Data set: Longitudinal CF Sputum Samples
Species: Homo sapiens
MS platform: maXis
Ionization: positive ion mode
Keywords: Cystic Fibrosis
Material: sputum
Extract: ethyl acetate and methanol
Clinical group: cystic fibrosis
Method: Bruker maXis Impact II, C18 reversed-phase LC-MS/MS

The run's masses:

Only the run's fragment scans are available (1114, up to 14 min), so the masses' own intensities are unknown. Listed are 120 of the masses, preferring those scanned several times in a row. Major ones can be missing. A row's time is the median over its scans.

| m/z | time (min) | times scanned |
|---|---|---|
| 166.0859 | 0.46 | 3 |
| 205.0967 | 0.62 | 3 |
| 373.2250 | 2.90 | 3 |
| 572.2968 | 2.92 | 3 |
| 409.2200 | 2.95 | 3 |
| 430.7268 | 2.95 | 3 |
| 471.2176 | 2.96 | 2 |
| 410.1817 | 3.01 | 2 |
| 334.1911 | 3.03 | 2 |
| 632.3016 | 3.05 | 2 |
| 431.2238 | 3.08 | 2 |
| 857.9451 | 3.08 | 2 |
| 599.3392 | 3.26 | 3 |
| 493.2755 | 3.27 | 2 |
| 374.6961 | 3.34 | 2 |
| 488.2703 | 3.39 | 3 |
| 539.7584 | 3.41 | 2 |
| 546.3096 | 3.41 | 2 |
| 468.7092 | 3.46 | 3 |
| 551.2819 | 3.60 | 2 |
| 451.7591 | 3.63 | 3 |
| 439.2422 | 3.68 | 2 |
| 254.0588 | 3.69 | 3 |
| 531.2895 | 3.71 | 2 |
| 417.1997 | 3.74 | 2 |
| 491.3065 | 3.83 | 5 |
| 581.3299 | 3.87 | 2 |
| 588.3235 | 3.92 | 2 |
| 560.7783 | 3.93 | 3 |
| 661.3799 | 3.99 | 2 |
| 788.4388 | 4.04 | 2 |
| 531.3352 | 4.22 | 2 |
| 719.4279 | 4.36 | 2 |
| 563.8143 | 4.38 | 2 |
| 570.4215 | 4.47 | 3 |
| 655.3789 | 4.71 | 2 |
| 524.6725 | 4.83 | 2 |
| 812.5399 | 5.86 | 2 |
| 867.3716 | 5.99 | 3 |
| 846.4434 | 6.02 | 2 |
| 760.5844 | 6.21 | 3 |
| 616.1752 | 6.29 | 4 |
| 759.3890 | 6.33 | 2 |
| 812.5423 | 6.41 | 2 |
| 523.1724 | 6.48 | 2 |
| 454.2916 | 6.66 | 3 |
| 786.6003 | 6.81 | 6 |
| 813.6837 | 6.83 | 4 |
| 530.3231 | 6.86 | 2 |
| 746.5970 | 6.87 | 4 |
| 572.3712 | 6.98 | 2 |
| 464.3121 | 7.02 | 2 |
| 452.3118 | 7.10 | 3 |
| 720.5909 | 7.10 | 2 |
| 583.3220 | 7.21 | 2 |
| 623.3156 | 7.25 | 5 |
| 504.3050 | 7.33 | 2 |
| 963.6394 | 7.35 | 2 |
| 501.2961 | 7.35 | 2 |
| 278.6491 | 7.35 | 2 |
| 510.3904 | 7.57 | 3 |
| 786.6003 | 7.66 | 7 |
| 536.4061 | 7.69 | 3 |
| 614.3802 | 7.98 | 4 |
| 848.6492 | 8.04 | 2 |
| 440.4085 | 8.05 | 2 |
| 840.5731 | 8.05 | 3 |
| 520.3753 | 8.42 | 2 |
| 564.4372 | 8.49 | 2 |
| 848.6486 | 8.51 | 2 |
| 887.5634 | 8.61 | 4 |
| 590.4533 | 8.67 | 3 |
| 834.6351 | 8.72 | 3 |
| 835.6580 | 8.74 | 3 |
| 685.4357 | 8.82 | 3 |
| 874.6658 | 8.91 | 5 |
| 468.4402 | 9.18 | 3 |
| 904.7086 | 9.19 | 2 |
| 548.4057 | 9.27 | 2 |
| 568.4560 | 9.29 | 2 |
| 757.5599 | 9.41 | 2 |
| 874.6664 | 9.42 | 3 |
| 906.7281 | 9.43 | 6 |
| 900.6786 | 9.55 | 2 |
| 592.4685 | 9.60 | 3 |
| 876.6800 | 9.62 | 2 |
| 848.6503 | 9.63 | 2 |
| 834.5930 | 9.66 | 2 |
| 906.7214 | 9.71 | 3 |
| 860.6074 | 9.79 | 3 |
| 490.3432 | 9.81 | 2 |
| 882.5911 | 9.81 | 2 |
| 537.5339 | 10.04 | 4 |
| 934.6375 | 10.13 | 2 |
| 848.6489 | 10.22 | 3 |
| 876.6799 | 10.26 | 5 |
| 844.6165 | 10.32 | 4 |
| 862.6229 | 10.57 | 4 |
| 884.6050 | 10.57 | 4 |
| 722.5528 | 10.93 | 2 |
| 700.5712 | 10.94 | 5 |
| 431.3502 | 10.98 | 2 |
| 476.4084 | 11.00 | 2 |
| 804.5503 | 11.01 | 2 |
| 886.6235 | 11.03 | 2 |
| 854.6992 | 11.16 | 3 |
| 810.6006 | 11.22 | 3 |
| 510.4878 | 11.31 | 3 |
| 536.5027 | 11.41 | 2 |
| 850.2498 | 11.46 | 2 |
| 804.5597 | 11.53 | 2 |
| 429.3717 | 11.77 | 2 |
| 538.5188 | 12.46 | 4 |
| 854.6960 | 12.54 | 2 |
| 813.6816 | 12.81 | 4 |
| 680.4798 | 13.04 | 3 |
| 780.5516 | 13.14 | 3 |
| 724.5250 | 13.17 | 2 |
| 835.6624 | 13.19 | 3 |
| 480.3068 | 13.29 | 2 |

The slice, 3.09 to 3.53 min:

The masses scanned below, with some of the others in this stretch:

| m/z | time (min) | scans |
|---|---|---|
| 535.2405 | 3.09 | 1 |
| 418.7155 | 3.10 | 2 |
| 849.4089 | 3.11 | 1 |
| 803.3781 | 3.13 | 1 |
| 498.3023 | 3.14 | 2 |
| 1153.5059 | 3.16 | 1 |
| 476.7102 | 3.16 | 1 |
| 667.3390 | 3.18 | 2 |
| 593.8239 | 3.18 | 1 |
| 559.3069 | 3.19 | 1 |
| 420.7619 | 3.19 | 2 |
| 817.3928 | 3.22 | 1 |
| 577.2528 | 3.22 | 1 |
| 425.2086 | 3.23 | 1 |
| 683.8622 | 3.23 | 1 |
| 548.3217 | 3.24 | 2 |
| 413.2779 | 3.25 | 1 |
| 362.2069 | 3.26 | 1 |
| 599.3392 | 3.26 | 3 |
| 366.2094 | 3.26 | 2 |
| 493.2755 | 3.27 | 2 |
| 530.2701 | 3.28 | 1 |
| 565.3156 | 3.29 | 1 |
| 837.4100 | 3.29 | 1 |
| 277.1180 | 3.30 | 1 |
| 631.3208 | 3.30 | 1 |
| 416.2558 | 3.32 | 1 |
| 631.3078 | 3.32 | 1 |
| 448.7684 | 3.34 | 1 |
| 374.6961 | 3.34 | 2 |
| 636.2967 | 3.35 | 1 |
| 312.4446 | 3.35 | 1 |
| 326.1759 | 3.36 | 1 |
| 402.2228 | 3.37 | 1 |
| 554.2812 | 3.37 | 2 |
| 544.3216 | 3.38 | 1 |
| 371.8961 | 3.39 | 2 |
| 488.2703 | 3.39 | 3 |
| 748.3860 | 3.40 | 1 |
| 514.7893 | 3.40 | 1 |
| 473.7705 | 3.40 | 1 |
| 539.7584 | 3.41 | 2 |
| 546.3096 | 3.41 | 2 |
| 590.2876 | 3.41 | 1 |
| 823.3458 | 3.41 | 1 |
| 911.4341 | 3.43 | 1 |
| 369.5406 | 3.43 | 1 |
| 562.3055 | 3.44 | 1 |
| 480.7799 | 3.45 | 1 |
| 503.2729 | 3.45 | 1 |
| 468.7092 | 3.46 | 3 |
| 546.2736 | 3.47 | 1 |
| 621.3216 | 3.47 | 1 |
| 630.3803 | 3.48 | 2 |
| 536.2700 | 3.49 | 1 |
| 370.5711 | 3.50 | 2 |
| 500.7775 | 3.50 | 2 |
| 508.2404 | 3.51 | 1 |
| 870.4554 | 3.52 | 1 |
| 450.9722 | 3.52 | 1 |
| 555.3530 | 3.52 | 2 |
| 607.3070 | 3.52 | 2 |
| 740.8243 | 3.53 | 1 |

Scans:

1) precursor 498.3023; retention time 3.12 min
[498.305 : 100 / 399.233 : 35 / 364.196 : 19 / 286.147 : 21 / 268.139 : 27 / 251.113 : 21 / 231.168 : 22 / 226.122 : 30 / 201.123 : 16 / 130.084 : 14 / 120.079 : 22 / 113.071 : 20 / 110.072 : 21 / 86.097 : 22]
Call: C22H40N7O6+; most likely C22H39N7O6 as [M+H]+. No structure assigned. A better scan would help confirm this. Estimated probability 0.90.
Possible structures for C22H39N7O6 [M+H]+ (probability): 0.11 CC(C)CC(NC(=O)C(CCCNC(=N)N)NC(=O)C1CCC(=O)N1)C(=O)NC(C(=O)O)C(C)C (in silico) | 0.04 CCC(C)C(NC(=O)C(CCCNC(=N)N)NC(=O)C1CCC(=O)N1)C(=O)NC(C(=O)O)C(C)C (in silico) | 0.85 not listed
Peaks: 86.097: C5H12N+ | 110.072: C5H8N3+ | 113.071: C5H9N2O+ | 201.123: C9H17N2O3+ | 226.122: C15H16NO+ | 251.113: C11H15N4O3+ | 268.139: C11H18N5O3+ | 364.196: C17H26N5O4+ | 399.233: C17H31N6O5+ loss of C5H9NO | 498.305: precursor

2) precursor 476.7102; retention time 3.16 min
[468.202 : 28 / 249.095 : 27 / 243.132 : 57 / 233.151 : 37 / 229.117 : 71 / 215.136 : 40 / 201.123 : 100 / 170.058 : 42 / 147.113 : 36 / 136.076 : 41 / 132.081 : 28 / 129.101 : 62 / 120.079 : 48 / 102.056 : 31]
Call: Low-mass fragments fit 147.113 C6H15N2O2+, 136.076 C8H10NO+, 132.081 C9H10N+. Commonly read as 136.076 (tyrosine immonium), though other structures fit.

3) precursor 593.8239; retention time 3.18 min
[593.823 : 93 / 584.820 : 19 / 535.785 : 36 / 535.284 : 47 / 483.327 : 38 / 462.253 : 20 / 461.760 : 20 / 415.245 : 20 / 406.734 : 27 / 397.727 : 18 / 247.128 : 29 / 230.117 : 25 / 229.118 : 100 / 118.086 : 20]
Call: Low-mass fragments fit 118.086 C5H12NO2+.

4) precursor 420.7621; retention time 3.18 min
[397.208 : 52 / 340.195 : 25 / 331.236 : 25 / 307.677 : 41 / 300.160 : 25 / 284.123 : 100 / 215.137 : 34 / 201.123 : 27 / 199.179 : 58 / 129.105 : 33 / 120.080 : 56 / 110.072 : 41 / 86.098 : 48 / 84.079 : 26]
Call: Low-mass fragments fit 120.080 C8H10N+. Commonly read as 120.080 (phenylalanine immonium), though other structures fit.

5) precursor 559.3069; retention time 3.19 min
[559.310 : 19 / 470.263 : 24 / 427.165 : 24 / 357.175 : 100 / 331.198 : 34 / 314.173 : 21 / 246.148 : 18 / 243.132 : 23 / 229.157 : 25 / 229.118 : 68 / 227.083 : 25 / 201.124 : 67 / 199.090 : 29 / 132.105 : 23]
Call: Tentative composition C24H43N6O9+. A better scan would help confirm this. Estimated probability 0.71.
Peaks: 229.118: C10H17N2O4+ | 229.157: C14H19N3+• | 243.132: C9H17N5O3+• | 246.148: C15H20NO2+ | 331.198: C14H27N4O5+ | 357.175: C15H25N4O6+ | 559.310: precursor

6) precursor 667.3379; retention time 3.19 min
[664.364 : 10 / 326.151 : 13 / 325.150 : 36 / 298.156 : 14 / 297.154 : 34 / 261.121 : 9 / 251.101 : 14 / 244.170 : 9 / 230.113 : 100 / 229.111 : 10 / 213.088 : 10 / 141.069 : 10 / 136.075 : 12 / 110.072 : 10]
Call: Low-mass fragments fit 141.069 C11H9+, 136.075 C8H10NO+.

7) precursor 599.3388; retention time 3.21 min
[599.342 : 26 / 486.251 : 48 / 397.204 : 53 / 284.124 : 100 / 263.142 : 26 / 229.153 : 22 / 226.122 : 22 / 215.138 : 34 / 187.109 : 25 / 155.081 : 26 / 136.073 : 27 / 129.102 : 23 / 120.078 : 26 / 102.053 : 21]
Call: C27H47N6O9+; most likely C27H46N6O9 as [M+H]+. No structure assigned. A better scan would help confirm this. Estimated probability 0.74.
Peaks: 129.102: C6H13N2O+ | 155.081: C7H11N2O2+ | 215.138: C10H19N2O3+ | 226.122: C15H16NO+ | 263.142: C19H19O+ | 284.124: C12H18N3O5+ | 397.204: C13H29N6O8+ | 599.342: precursor

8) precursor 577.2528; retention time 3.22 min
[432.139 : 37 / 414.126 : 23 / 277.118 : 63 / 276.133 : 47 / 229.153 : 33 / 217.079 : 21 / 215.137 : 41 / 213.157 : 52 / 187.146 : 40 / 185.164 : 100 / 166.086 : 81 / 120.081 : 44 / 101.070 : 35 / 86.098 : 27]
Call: Low-mass fragments fit 166.086 C9H12NO2+, 120.081 C8H10N+. Commonly read as 120.081 (phenylalanine immonium), though other structures fit.

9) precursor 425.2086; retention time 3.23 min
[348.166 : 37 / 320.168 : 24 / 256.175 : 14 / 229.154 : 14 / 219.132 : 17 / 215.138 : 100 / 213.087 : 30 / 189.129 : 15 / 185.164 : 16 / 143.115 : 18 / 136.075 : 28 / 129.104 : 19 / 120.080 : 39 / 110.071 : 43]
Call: Low-mass fragments fit 120.080 C8H10N+, 110.071 C5H8N3+. Commonly read as 120.080 (phenylalanine immonium), 110.071 (histidine immonium), though other structures fit.

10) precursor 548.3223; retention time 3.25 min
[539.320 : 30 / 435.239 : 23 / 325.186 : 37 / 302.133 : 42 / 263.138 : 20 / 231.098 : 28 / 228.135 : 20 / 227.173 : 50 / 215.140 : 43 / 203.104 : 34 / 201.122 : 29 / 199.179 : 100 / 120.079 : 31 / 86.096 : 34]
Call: Tentative composition C27H50NO8S+. The call may need more than this one scan. Much of the strong signal is not assigned to this ion.

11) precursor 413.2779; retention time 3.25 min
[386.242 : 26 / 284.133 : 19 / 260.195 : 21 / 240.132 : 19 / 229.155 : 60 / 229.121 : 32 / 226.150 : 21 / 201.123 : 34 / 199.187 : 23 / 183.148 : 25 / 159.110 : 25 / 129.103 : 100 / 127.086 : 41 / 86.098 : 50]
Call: Low-mass fragments fit 127.086 C6H11N2O+.

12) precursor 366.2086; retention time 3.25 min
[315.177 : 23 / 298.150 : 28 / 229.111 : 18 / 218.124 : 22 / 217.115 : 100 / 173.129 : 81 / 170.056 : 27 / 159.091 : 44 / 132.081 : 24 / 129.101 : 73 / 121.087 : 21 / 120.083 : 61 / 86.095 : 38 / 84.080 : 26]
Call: Ion formula C14H33NNaO8+; adduct and structure open. Another ion of the same compound would help confirm this.

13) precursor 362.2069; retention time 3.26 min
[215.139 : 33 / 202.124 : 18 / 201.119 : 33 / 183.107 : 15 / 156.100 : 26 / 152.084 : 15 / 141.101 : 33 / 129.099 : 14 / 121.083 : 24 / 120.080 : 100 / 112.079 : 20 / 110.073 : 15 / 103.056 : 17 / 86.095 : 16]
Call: Tentative composition C19H28N3O4+.

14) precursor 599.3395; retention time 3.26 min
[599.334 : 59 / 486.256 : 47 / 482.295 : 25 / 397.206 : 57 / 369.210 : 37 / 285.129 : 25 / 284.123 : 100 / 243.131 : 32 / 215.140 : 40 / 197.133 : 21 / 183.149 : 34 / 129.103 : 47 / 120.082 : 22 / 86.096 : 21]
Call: Low-mass fragments fit 86.096 C5H12N+. Commonly read as 86.096 (leucine or isoleucine immonium), though other structures fit.

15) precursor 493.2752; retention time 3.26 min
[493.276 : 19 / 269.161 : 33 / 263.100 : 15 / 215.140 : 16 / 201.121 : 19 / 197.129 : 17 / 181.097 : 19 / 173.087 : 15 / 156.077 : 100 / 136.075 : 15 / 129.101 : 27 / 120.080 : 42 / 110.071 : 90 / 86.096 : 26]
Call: Tentative composition C23H37N6O6+. Estimated probability 0.53.
Peaks: 86.096: C5H12N+ | 110.071: C5H8N3+ | 120.080: C8H10N+ | 129.101: C6H13N2O+ | 136.075: C8H10NO+ | 181.097: C9H13N2O2+ | 269.161: C12H21N4O3+ | 493.276: precursor

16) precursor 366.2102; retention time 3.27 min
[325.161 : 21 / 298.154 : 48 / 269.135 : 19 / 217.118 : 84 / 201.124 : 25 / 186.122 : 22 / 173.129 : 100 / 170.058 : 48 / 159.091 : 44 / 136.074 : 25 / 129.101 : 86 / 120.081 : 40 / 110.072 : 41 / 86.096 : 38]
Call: Low-mass fragments fit 173.129 C8H17N2O2+, 120.081 C8H10N+, 86.096 C5H12N+. Commonly read as 120.081 (phenylalanine immonium), 86.096 (leucine or isoleucine immonium), though other structures fit.

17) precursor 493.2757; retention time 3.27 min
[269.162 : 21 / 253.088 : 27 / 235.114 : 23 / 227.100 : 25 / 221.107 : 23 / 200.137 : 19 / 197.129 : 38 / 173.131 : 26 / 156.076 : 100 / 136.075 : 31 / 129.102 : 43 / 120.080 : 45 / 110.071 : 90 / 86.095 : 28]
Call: Tentative composition C23H37N6O6+. Another ion of the same compound would help confirm this. Estimated probability 0.56.
Peaks: 110.071: C5H8N3+ | 120.080: C8H10N+ | 129.102: C6H13N2O+ | 136.075: C8H10NO+ | 156.076: C6H10N3O2+ | 197.129: C10H17N2O2+ | 221.107: C15H13N2+ | 235.114: C6H15N6O4+ | 269.162: C14H23NO4+•

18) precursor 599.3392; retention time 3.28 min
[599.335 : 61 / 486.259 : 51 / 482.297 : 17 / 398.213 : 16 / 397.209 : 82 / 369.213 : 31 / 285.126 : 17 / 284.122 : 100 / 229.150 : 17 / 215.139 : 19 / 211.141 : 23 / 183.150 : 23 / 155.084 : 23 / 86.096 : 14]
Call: Low-mass fragments fit 86.096 C5H12N+.

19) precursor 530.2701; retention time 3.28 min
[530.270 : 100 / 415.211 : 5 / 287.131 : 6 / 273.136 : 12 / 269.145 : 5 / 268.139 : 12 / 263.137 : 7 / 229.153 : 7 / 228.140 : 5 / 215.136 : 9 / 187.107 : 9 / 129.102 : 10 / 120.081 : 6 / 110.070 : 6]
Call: Low-mass fragments fit 129.102 C6H13N2O+, 120.081 C8H10N+. Commonly read as 120.081 (phenylalanine immonium), though other structures fit.

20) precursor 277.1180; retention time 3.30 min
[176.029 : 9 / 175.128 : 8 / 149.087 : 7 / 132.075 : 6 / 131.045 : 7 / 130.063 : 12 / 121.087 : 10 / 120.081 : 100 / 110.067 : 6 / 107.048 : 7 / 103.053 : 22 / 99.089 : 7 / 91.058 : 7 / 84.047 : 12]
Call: C14H17N2O4+; most likely C14H16N2O4 as [M+H]+. No structure assigned. Estimated probability 0.84. Class: Carboxylic acids and derivatives.
Possible structures for C14H18N2O5 [M+H-H2O]+ (probability): 0.17 Glutamylphenylalanine, NC(CCC(=O)NC(Cc1ccccc1)C(=O)O)C(=O)O | 0.83 not listed
Peaks: 107.048: C7H7O+ | 120.081: C8H10N+ | 131.045: C4H7N2O3+

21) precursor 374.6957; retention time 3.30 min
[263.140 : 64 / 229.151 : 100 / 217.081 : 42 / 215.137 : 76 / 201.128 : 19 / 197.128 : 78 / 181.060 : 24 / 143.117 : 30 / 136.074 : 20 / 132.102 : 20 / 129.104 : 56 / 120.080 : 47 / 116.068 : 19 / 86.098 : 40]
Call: Low-mass fragments fit 120.080 C8H10N+. Commonly read as 120.080 (phenylalanine immonium), though other structures fit.

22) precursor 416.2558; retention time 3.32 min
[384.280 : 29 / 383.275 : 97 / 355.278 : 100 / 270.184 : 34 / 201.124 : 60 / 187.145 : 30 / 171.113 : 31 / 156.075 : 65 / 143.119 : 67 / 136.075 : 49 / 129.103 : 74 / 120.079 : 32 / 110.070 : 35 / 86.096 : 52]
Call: Low-mass fragments fit 171.113 C8H15N2O2+, 136.075 C8H10NO+, 129.103 C6H13N2O+, 86.096 C5H12N+. Commonly read as 136.075 (tyrosine immonium), 86.096 (leucine or isoleucine immonium), though other structures fit.

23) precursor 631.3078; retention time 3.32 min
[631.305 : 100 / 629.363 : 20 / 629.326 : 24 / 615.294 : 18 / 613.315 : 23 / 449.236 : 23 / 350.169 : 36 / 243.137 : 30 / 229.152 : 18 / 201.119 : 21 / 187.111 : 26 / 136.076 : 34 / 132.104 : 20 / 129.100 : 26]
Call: Tentative composition C28H44N6NaO9+. Another ion of the same compound would help confirm this. Estimated probability 0.68.
Peaks: 136.076: C8H10NO+ | 187.111: C13H15O+ | 229.152: C9H22N2NaO3+ | 631.305: precursor

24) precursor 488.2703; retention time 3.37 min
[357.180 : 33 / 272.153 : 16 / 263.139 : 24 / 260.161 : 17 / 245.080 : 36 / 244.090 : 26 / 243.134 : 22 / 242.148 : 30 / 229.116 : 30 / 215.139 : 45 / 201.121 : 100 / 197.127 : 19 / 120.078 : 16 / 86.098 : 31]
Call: C21H38N5O8+; most likely C21H37N5O8 as [M+H]+. No structure assigned. Estimated probability 0.86.
Peaks: 197.127: C10H17N2O2+ | 215.139: C10H19N2O3+ | 229.116: C8H15N5O3+• | 242.148: C11H20N3O3+ | 243.134: C11H19N2O4+ | 245.080: C14H13O4+ | 263.139: C14H19N2O3+ | 357.180: C20H25N2O4+

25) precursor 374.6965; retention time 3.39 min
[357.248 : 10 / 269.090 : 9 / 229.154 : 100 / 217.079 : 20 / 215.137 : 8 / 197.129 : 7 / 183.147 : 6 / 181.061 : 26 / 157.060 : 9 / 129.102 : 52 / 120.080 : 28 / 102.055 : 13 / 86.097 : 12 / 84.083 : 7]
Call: Low-mass fragments fit 157.060 C6H9N2O3+, 129.102 C6H13N2O+, 120.080 C8H10N+, 102.055 C4H8NO2+. Commonly read as 120.080 (phenylalanine immonium), though other structures fit.

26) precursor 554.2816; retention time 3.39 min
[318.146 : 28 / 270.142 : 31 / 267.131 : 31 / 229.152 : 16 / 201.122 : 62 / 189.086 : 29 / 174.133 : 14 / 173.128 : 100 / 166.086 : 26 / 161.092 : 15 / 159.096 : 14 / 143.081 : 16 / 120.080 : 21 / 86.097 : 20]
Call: C25H40N5O9+; most likely C25H39N5O9 as [M+H]+. No structure assigned. Estimated probability 0.84.
Possible structures for C25H39N5O9 [M+H]+ (probability): 0.07 CC(C)CC(NC(=O)C(N)CO)C(=O)NC(CO)C(=O)NC(C(=O)NC(Cc1ccccc1)C(=O)O)C(C)O (in silico) | 0.04 CCC(C)C(NC(=O)C(N)CO)C(=O)NC(CO)C(=O)NC(C(=O)NC(Cc1ccccc1)C(=O)O)C(C)O (in silico) | 0.89 not listed
Peaks: 86.097: C5H12N+ | 120.080: C8H10N+ | 143.081: C6H11N2O2+ | 161.092: C6H13N2O3+ | 166.086: C9H12NO2+ | 173.128: C8H17N2O2+ | 189.086: C7H13N2O4+ | 201.122: C9H17N2O3+ | 318.146: C18H22O5+•

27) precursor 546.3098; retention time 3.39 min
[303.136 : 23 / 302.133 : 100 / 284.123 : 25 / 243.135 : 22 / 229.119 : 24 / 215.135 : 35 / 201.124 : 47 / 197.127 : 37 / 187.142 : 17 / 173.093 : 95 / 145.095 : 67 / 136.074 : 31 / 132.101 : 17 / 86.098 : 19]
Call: Tentative composition C24H44N5O9+. Estimated probability 0.65.
Peaks: 132.101: C6H14NO2+ | 197.127: C10H17N2O2+ | 284.123: C12H18N3O5+

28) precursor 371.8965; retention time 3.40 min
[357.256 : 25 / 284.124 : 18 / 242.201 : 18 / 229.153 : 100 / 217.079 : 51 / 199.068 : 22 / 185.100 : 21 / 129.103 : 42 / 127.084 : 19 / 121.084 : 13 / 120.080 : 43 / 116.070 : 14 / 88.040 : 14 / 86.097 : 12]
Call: Low-mass fragments fit 120.080 C8H10N+, 88.040 C3H6NO2+, 86.097 C5H12N+. Commonly read as 120.080 (phenylalanine immonium), though other structures fit.

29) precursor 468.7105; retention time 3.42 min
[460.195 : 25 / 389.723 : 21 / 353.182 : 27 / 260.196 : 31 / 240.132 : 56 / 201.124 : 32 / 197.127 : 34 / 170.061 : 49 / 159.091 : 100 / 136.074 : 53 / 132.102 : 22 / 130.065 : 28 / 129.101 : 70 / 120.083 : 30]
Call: Low-mass fragments fit 159.091 C10H11N2+, 132.102 C6H14NO2+, 130.065 C9H8N+. Commonly read as 159.091 (tryptophan immonium), 130.065 (indole methylene), though other structures fit.

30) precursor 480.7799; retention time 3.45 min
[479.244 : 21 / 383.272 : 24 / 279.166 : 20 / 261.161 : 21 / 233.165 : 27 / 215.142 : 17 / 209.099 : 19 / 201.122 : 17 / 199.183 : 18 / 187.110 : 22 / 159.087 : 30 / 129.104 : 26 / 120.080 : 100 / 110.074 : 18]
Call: Low-mass fragments fit 120.080 C8H10N+. Commonly read as 120.080 (phenylalanine immonium), though other structures fit.

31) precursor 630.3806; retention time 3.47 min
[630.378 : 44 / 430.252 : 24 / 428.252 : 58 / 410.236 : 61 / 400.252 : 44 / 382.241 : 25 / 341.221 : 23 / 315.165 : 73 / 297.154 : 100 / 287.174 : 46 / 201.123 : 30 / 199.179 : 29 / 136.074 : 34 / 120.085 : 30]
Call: Tentative composition C28H52N7O9+. Estimated probability 0.53.
Peaks: 201.123: C9H17N2O3+ | 297.154: C12H25O8+ | 341.221: C21H29N2O2+ | 382.241: C13H32N7O6+ | 428.252: C21H36N2O7+• | 430.252: C18H34N6O6+• | 630.378: precursor

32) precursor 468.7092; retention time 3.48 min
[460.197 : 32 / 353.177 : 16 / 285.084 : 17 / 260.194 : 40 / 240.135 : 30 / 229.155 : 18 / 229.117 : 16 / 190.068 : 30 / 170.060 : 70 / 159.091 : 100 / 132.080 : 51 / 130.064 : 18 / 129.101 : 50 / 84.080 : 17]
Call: Low-mass fragments fit 159.091 C10H11N2+, 132.080 C9H10N+, 84.080 C5H10N+. Commonly read as 159.091 (tryptophan immonium), 84.080 (lysine or pipecolate immonium), though other structures fit.

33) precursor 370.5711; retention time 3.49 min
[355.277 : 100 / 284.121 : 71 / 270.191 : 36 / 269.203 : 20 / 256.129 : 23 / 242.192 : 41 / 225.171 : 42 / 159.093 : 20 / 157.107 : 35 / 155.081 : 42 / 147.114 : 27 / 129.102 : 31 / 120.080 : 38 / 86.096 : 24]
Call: Low-mass fragments fit 155.081 C7H11N2O2+, 120.080 C8H10N+, 86.096 C5H12N+. Commonly read as 120.080 (phenylalanine immonium), 86.096 (leucine or isoleucine immonium), though other structures fit.

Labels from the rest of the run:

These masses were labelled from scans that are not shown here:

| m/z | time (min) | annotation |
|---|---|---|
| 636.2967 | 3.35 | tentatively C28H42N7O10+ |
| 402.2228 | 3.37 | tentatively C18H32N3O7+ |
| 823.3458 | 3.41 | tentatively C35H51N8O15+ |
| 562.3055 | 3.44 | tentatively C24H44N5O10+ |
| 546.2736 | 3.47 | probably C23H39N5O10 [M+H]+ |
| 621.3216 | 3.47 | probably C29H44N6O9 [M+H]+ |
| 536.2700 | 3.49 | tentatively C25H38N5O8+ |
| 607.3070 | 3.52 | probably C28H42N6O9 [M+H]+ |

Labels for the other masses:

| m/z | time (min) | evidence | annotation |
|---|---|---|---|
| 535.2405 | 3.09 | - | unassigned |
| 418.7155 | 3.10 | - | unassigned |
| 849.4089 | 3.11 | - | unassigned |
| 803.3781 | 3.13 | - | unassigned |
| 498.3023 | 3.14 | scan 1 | probably C22H39N7O6 [M+H]+ |
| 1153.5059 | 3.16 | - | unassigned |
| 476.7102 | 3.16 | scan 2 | unassigned |
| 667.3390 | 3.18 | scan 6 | unassigned |
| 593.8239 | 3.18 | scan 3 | unassigned |
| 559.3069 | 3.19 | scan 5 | tentatively C24H43N6O9+ |
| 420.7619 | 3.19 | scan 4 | unassigned |
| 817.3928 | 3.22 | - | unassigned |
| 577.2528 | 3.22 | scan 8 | unassigned |
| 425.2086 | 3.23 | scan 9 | unassigned |
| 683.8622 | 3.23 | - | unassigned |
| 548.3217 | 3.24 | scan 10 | tentatively C27H50NO8S+ (the spectrum may be mixed) |
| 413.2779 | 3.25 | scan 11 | unassigned |
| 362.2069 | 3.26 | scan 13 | tentatively C19H28N3O4+ |
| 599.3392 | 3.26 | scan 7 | probably C27H46N6O9 [M+H]+ |
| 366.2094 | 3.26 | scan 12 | probably C14H33NNaO8+ |
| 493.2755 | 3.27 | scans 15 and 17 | tentatively C23H37N6O6+ |
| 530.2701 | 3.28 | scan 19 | unassigned |
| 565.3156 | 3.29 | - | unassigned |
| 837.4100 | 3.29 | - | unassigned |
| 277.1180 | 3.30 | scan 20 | probably C14H16N2O4 [M+H]+ |
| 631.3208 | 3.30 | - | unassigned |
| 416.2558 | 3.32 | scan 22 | unassigned |
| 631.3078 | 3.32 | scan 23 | tentatively C28H44N6NaO9+ |
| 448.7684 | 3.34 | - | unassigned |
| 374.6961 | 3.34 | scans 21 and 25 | unassigned |
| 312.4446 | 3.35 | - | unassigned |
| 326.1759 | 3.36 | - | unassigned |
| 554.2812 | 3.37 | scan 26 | probably C25H39N5O9 [M+H]+ |
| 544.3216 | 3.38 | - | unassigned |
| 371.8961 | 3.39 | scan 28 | unassigned |
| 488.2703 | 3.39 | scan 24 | probably C21H37N5O8 [M+H]+ |
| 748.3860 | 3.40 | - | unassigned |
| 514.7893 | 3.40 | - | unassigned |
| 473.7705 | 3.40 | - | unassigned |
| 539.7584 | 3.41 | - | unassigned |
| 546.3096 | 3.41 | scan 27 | tentatively C24H44N5O9+ |
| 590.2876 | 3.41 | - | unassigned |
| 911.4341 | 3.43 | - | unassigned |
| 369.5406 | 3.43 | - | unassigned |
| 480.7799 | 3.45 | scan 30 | unassigned |
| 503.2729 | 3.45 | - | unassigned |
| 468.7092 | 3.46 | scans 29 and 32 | unassigned |
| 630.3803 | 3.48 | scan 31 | tentatively C28H52N7O9+ |
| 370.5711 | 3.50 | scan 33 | unassigned |
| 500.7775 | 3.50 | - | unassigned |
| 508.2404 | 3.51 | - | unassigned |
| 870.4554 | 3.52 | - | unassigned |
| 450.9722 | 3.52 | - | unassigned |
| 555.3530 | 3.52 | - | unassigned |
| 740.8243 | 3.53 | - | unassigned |